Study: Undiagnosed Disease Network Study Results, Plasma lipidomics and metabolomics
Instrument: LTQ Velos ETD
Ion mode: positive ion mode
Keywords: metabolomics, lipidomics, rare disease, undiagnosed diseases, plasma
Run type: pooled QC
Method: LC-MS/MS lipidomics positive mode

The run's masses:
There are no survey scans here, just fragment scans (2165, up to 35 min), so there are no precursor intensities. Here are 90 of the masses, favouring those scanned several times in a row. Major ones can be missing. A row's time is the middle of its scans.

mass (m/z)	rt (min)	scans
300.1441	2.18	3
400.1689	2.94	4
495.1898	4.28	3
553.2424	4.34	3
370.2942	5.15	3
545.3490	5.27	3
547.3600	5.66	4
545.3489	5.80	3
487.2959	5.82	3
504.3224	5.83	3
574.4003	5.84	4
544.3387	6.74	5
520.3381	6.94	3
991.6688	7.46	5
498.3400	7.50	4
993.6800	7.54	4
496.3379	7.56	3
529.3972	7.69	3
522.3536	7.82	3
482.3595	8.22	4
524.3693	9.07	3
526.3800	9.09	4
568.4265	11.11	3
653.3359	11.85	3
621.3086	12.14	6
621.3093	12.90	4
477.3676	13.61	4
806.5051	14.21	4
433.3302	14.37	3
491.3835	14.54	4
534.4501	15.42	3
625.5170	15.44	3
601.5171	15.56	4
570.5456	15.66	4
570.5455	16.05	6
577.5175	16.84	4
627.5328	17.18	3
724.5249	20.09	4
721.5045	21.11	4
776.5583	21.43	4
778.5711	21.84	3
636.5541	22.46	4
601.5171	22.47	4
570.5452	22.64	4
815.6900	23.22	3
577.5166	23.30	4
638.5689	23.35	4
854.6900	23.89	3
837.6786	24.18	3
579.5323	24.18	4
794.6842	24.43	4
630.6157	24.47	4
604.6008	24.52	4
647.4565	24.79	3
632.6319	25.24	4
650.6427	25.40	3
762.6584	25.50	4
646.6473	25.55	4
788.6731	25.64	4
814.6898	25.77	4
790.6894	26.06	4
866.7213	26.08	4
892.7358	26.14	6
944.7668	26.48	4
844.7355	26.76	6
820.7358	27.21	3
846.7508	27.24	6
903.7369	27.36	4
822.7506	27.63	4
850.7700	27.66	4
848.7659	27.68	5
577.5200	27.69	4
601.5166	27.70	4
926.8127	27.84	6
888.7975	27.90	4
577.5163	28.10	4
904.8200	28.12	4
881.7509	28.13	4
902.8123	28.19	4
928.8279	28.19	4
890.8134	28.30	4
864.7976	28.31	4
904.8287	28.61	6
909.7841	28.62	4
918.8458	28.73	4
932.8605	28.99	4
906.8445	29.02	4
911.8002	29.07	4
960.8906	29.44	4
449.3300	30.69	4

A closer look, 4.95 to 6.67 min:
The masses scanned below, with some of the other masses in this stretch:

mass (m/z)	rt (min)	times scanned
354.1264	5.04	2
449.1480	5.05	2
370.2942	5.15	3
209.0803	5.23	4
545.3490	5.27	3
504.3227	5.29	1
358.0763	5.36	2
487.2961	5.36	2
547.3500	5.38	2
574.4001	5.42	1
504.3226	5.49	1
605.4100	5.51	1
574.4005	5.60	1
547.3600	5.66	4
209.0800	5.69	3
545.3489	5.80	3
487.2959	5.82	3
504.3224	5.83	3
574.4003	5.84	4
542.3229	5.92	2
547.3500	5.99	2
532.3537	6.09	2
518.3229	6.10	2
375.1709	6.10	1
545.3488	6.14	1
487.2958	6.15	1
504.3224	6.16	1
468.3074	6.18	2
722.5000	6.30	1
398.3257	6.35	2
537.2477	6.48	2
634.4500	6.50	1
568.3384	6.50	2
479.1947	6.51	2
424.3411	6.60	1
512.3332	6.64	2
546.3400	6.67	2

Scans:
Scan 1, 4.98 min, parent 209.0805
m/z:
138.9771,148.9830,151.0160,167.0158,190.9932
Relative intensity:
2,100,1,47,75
Probably not a sample metabolite as such: calcium adduct ion, CaC5H17N2O4+. This scan alone may not settle the call.

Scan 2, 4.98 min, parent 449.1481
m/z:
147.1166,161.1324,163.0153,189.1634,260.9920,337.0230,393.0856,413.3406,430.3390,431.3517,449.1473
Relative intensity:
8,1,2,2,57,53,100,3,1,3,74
Losses from the precursor: C4H8 to 393.0856. Fragments with one fitting formula: 147.1166 C11H15+. Tentative formulas, best first: C19H31O8P2+ 0.16.

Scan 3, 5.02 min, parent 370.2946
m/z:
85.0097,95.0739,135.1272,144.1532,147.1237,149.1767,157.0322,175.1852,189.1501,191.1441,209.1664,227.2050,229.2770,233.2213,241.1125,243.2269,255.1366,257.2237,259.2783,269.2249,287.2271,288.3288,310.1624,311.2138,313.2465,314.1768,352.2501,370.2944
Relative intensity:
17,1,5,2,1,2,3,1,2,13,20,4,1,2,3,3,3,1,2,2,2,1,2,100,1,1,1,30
Ion formula probably C21H40NO4+. This scan alone may not settle the call. Some main peaks are unassigned, so the spectrum may be mixed.

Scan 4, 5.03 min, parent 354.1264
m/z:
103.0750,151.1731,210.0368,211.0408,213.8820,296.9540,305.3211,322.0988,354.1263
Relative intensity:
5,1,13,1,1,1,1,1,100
Tentative formulas, best first: C19H20N3O2S+ 0.60. The first would be C19H19N3O2S as [M+H]+. Under C19H20N3O2S+: assigned product ions: 322.0988 C18H16N3OS+, 210.0368 C13H8NS+, 103.0750 C5H11O2+.

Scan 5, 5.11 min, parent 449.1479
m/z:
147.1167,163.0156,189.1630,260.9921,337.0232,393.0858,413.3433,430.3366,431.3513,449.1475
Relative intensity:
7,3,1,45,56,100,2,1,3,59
Losses from the precursor: C4H8 to 393.0858. Fragments with one fitting formula: 147.1167 C11H15+. Tentative formulas, best first: C19H31O8P2+ 0.30.

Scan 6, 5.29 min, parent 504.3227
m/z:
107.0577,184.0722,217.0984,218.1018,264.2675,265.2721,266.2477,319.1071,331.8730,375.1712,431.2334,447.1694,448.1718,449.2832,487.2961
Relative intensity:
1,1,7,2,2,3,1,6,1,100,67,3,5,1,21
Ion formula probably C29H47NO4P+.
Ranked candidates for C29H43O4P [M+NH4]+: CC(C)(C)c1cc2c(c(C(C)(C)C)c1)OP(=O)(O)Oc1c(cc(C(C)(C)C)cc1C(C)(C)C)C2 47% | something else 53%
Peak assignments: m/z 487.2961 C29H44O4P+ | m/z 431.2334 C25H36O4P+ | m/z 375.1712 C21H28O4P+ | m/z 319.1071 C17H20O4P+ | m/z 217.0984 C10H18O3P+

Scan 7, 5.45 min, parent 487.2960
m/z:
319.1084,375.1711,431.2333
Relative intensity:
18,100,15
[M+H]+ of C29H43O4P; best candidate, uncertain: CC(C)(C)c1cc2c(c(C(C)(C)C)c1)OP(=O)(O)Oc1c(cc(C(C)(C)C)cc1C(C)(C)C)C2. Class: Organic phosphoric acids and derivatives.
Ranked candidates for C29H43O4P [M+H]+: CC(C)(C)c1cc2c(c(C(C)(C)C)c1)OP(=O)(O)Oc1c(cc(C(C)(C)C)cc1C(C)(C)C)C2 53% | CC(C)(C)c1ccc2c(C(C)(C)C)c1Cc1c(C(C)(C)C)ccc(c1C(C)(C)C)OP(=O)(O)O2 4% | COP1(=O)Oc2c(cc(C(C)(C)C)cc2C(C)(C)C)-c2cc(C(C)(C)C)cc(C(C)(C)C)c2O1 4% | CC(C)(C)c1cc2c(c(C(C)(C)C)c1)Cc1c(cc(C(C)(C)C)cc1C(C)(C)C)OP(=O)(O)O2 4% | something else 35%
Peak assignments: m/z 431.2333 C25H36O4P+ | m/z 375.1711 C21H28O4P+ | m/z 319.1084 C17H20O4P+

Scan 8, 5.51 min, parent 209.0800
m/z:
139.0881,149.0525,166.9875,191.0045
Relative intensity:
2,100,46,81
Composition C11H13O4+; not identified further. This scan alone may not settle the call. Some main peaks are unassigned, so the spectrum may be mixed.

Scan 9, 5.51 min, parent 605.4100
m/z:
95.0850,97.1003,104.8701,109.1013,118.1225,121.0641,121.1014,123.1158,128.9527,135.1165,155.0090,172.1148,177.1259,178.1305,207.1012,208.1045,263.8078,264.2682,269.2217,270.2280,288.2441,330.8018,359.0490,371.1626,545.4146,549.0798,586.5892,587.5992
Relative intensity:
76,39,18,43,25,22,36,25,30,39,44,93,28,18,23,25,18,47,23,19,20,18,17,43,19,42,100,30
Fragments with one fitting formula: 135.1165 C10H15+, 123.1158 C9H15+, 121.1014 C9H13+, 118.1225 C6H16NO+, 109.1013 C8H13+, 97.1003 C7H13+, 95.0850 C7H11+.

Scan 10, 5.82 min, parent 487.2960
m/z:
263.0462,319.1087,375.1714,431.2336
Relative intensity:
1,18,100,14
[M+H]+ of C29H43O4P; best candidate, uncertain: CC(C)(C)c1cc2c(c(C(C)(C)C)c1)OP(=O)(O)Oc1c(cc(C(C)(C)C)cc1C(C)(C)C)C2.
Ranked candidates for C29H43O4P [M+H]+: CC(C)(C)c1cc2c(c(C(C)(C)C)c1)OP(=O)(O)Oc1c(cc(C(C)(C)C)cc1C(C)(C)C)C2 54% | CC(C)(C)c1ccc2c(C(C)(C)C)c1Cc1c(C(C)(C)C)ccc(c1C(C)(C)C)OP(=O)(O)O2 4% | COP1(=O)Oc2c(cc(C(C)(C)C)cc2C(C)(C)C)-c2cc(C(C)(C)C)cc(C(C)(C)C)c2O1 4% | CC(C)(C)c1cc2c(c(C(C)(C)C)c1)Cc1c(cc(C(C)(C)C)cc1C(C)(C)C)OP(=O)(O)O2 4% | something else 34%
Peak assignments: m/z 431.2336 C25H36O4P+ | m/z 375.1714 C21H28O4P+ | m/z 319.1087 C17H20O4P+

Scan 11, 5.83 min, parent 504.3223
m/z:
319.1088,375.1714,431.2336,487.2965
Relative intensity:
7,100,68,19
Comes out with scan 10, and the two masses fit one molecule, C29H43O4P, as [M+H]+ there and [M+NH4]+ here. The ion is then C29H47NO4P+.
Ranked candidates for C29H43O4P [M+NH4]+: CC(C)(C)c1cc2c(c(C(C)(C)C)c1)OP(=O)(O)Oc1c(cc(C(C)(C)C)cc1C(C)(C)C)C2 47% | something else 53%
Peak assignments: m/z 487.2965 C29H44O4P+ | m/z 431.2336 C25H36O4P+ | m/z 375.1714 C21H28O4P+ | m/z 319.1088 C17H20O4P+

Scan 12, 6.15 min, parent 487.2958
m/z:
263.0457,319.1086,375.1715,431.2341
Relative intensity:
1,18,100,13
[M+H]+ of C29H43O4P; best candidate, uncertain: CC(C)(C)c1cc2c(c(C(C)(C)C)c1)OP(=O)(O)Oc1c(cc(C(C)(C)C)cc1C(C)(C)C)C2. Class: Organic phosphoric acids and derivatives.
Ranked candidates for C29H43O4P [M+H]+: CC(C)(C)c1cc2c(c(C(C)(C)C)c1)OP(=O)(O)Oc1c(cc(C(C)(C)C)cc1C(C)(C)C)C2 54% | CC(C)(C)c1ccc2c(C(C)(C)C)c1Cc1c(C(C)(C)C)ccc(c1C(C)(C)C)OP(=O)(O)O2 4% | COP1(=O)Oc2c(cc(C(C)(C)C)cc2C(C)(C)C)-c2cc(C(C)(C)C)cc(C(C)(C)C)c2O1 4% | CC(C)(C)c1cc2c(c(C(C)(C)C)c1)Cc1c(cc(C(C)(C)C)cc1C(C)(C)C)OP(=O)(O)O2 4% | something else 34%
Peak assignments: m/z 431.2341 C25H36O4P+ | m/z 375.1715 C21H28O4P+ | m/z 319.1086 C17H20O4P+

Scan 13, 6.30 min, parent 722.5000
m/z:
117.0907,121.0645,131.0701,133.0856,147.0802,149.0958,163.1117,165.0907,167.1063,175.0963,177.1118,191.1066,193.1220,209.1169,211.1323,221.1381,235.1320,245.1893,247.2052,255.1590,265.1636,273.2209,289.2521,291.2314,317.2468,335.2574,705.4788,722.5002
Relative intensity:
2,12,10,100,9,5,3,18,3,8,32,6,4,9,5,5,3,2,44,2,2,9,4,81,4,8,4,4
Tentatively CCCCCCCCCc1ccc(OCCOCCOCCOCCOCCOCCOCCOCCOCCOCCOCCO)cc1 or a related isomer (C37H68O12, [M+NH4]+). Class: Phenol ethers.
Ranked candidates for C37H68O12 [M+NH4]+: CCCCCCCCCc1ccc(OCCOCCOCCOCCOCCOCCOCCOCCOCCOCCOCCO)cc1 39% | CCCCCCC(C)(C)c1ccc(OCCOCCOCCOCCOCCOCCOCCOCCOCCOCCOCCO)cc1 5% | CCC(C)CCC(CC)c1ccc(OCCOCCOCCOCCOCCOCCOCCOCCOCCOCCOCCO)cc1 5% | CCCCCC(C)(CC)c1ccc(OCCOCCOCCOCCOCCOCCOCCOCCOCCOCCOCCO)cc1 4% | something else 47%
Peak assignments: m/z 722.5002 C37H72NO12+ precursor | m/z 705.4788 C37H69O12+ | m/z 335.2574 C21H35O3+ | m/z 317.2468 C21H33O2+ | m/z 291.2314 C19H31O2+ | m/z 289.2521 C20H33O+ | m/z 273.2209 C19H29O+ | m/z 247.2052 C17H27O+ | m/z 221.1381 C10H21O5+ | m/z 211.1323 C12H19O3+ | m/z 209.1169 C12H17O3+ | m/z 191.1066 C12H15O2+ | m/z 177.1118 C8H17O4+ | m/z 175.0963 C8H15O4+ | m/z 165.0907 C10H13O2+ | m/z 149.0958 C10H13O+ | m/z 147.0802 C10H11O+ | m/z 133.0856 C6H13O3+ | m/z 131.0701 C6H11O3+ | m/z 121.0645 C8H9O+

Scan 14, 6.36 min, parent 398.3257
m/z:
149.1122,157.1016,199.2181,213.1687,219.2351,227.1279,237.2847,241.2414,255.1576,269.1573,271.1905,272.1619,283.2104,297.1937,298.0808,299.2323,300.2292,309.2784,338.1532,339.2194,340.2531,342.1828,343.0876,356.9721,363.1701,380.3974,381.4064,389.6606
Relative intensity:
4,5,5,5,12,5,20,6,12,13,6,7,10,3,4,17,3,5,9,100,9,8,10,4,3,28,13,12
Composition C23H44NO4+; not identified further. This scan alone may not settle the call. Some main peaks are unassigned, so the spectrum may be mixed.

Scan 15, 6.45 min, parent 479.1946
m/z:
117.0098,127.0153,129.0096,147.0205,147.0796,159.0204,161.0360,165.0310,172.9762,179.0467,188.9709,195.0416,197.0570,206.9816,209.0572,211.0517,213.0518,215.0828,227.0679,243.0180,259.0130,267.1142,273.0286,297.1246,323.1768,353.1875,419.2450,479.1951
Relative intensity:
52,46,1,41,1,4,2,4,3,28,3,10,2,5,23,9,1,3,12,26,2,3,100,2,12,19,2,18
Likely formula C21H36O8P2 ([M+H]+, ion C21H37O8P2+).
Ranked candidates for C21H36O8P2 [M+H]+: COP(=O)(OC)OCC1(CO)COP(Oc2ccc(C(C)(C)C)cc2C(C)(C)C)OC1 (in silico) 13% | something else 87%
Peak assignments: m/z 479.1951 C21H37O8P2+ precursor | m/z 353.1875 C19H30O4P+ | m/z 323.1768 C18H28O3P+ | m/z 273.0286 C7H15O7P2+ | m/z 243.0180 C6H13O6P2+ | m/z 211.0517 C10H12O3P+ | m/z 209.0572 C7H14O5P+ | m/z 206.9816 C2H9O7P2+ | m/z 195.0416 C6H12O5P+ | m/z 179.0467 C6H12O4P+ | m/z 165.0310 C5H10O4P+ | m/z 147.0205 C5H8O3P+ | m/z 127.0153 C2H8O4P+

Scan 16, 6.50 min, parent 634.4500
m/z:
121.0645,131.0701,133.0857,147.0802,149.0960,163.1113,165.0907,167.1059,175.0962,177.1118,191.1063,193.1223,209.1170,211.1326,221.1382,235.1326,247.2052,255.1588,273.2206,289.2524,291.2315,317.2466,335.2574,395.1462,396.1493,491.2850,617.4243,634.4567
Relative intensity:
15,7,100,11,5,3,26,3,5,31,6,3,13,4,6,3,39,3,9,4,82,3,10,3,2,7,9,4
[M+NH4]+ of C33H60O10; best candidate, uncertain: Nonoxynol-9, CCCCCCCCCc1ccc(OCCOCCOCCOCCOCCOCCOCCOCCOCCO)cc1.
Ranked candidates for C33H60O10 [M+NH4]+: Nonoxynol-9, CCCCCCCCCc1ccc(OCCOCCOCCOCCOCCOCCOCCOCCOCCO)cc1 52% | CCC(C)CCC(CC)c1ccc(OCCOCCOCCOCCOCCOCCOCCOCCOCCO)cc1 7% | CCC(C)CC(C)(CC)c1ccc(OCCOCCOCCOCCOCCOCCOCCOCCOCCO)cc1 6% | CCCCCCC(C)(C)c1ccc(OCCOCCOCCOCCOCCOCCOCCOCCOCCO)cc1 5% | something else 30%
Peak assignments: m/z 634.4567 C33H64NO10+ precursor | m/z 617.4243 C33H61O10+ | m/z 491.2850 C24H43O10+ | m/z 335.2574 C21H35O3+ | m/z 291.2315 C19H31O2+ | m/z 273.2206 C19H29O+ | m/z 247.2052 C17H27O+ | m/z 221.1382 C10H21O5+ | m/z 209.1170 C12H17O3+ | m/z 191.1063 C12H15O2+ | m/z 177.1118 C8H17O4+ | m/z 175.0962 C8H15O4+ | m/z 165.0907 C10H13O2+ | m/z 149.0960 C10H13O+ | m/z 147.0802 C10H11O+ | m/z 133.0857 C6H13O3+ | m/z 131.0701 C6H11O3+ | m/z 121.0645 C8H9O+

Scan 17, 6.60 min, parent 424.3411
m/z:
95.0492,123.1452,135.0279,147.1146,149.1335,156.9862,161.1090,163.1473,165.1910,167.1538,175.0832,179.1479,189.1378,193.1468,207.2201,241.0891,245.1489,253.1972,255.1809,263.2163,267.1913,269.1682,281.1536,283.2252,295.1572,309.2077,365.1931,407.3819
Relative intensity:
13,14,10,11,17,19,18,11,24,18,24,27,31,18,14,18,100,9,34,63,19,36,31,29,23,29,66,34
Ion formula probably C25H46NO4+.

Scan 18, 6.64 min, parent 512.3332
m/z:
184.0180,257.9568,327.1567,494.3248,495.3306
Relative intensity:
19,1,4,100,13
Tentatively the lipid LPC 16:0;O (C24H50NO8P, [M+H]+). This scan alone may not settle the call.
Peak assignments: m/z 494.3248 C24H49NO7P+ | m/z 327.1567 C13H28O7P+

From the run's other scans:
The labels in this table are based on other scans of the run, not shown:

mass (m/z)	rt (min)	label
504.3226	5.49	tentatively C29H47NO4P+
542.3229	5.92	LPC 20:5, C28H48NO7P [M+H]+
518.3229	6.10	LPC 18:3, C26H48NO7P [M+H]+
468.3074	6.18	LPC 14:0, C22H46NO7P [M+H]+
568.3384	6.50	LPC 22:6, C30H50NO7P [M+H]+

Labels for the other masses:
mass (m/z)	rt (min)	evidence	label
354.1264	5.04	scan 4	not assigned
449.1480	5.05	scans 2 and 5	not assigned
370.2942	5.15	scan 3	tentatively C21H40NO4+ (the spectrum may be mixed)
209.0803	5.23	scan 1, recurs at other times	probably a calcium adduct ion (perhaps background, or a peak's tail)
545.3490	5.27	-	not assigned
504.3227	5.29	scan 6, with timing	probably [M+NH4]+ of the molecule that gives 487.2961 (C29H43O4P), usually a lab contaminant
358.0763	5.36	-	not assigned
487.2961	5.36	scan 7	tentatively CC(C)(C)c1cc2c(c(C(C)(C)C)c1)OP(=O)(O)Oc1c(cc(C(C)(C)C)cc1C(C)(C)C)C2, C29H43O4P [M+H]+, usually a lab contaminant
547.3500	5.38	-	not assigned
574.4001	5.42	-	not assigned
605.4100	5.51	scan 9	not assigned
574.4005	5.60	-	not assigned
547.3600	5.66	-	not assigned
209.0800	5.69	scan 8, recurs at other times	probably C11H13O4+ (the spectrum may be mixed) (perhaps background, or a peak's tail)
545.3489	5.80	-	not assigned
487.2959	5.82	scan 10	tentatively CC(C)(C)c1cc2c(c(C(C)(C)C)c1)OP(=O)(O)Oc1c(cc(C(C)(C)C)cc1C(C)(C)C)C2, C29H43O4P [M+H]+, usually a lab contaminant
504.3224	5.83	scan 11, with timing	probably [M+NH4]+ of the molecule that gives 487.2959 (C29H43O4P), usually a lab contaminant
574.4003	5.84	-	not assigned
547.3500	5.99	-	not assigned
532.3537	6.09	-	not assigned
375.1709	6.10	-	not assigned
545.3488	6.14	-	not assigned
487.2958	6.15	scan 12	tentatively CC(C)(C)c1cc2c(c(C(C)(C)C)c1)OP(=O)(O)Oc1c(cc(C(C)(C)C)cc1C(C)(C)C)C2, C29H43O4P [M+H]+, usually a lab contaminant
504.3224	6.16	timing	probably [M+NH4]+ of the molecule that gives 487.2958 (C29H43O4P), usually a lab contaminant
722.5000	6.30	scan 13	tentatively CCCCCCCCCc1ccc(OCCOCCOCCOCCOCCOCCOCCOCCOCCOCCOCCO)cc1 or an isomer, C37H68O12 [M+NH4]+, usually a lab contaminant
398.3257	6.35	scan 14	probably C23H44NO4+ (the spectrum may be mixed)
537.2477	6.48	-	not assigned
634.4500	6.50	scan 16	tentatively Nonoxynol-9, C33H60O10 [M+NH4]+, usually a lab contaminant
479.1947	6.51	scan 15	probably C21H36O8P2 [M+H]+
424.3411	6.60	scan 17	tentatively C25H46NO4+
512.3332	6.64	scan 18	tentatively LPC 16:0;O, C24H50NO8P [M+H]+
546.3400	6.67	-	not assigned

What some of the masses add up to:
- At 5.36 min, 2 masses probably come from one molecule, tentatively CC(C)(C)c1cc2c(c(C(C)(C)C)c1)OP(=O)(O)Oc1c(cc(C(C)(C)C)cc1C(C)(C)C)C2 (C29H43O4P), usually a lab contaminant: 487.2961 [M+H]+ and 504.3227 [M+NH4]+.
- At 5.82 min, 2 masses probably come from one molecule, tentatively CC(C)(C)c1cc2c(c(C(C)(C)C)c1)OP(=O)(O)Oc1c(cc(C(C)(C)C)cc1C(C)(C)C)C2 (C29H43O4P), usually a lab contaminant: 487.2959 [M+H]+ and 504.3224 [M+NH4]+.
- At 6.15 min, 2 masses probably come from one molecule, tentatively CC(C)(C)c1cc2c(c(C(C)(C)C)c1)OP(=O)(O)Oc1c(cc(C(C)(C)C)cc1C(C)(C)C)C2 (C29H43O4P), usually a lab contaminant: 487.2958 [M+H]+ and 504.3224 [M+NH4]+.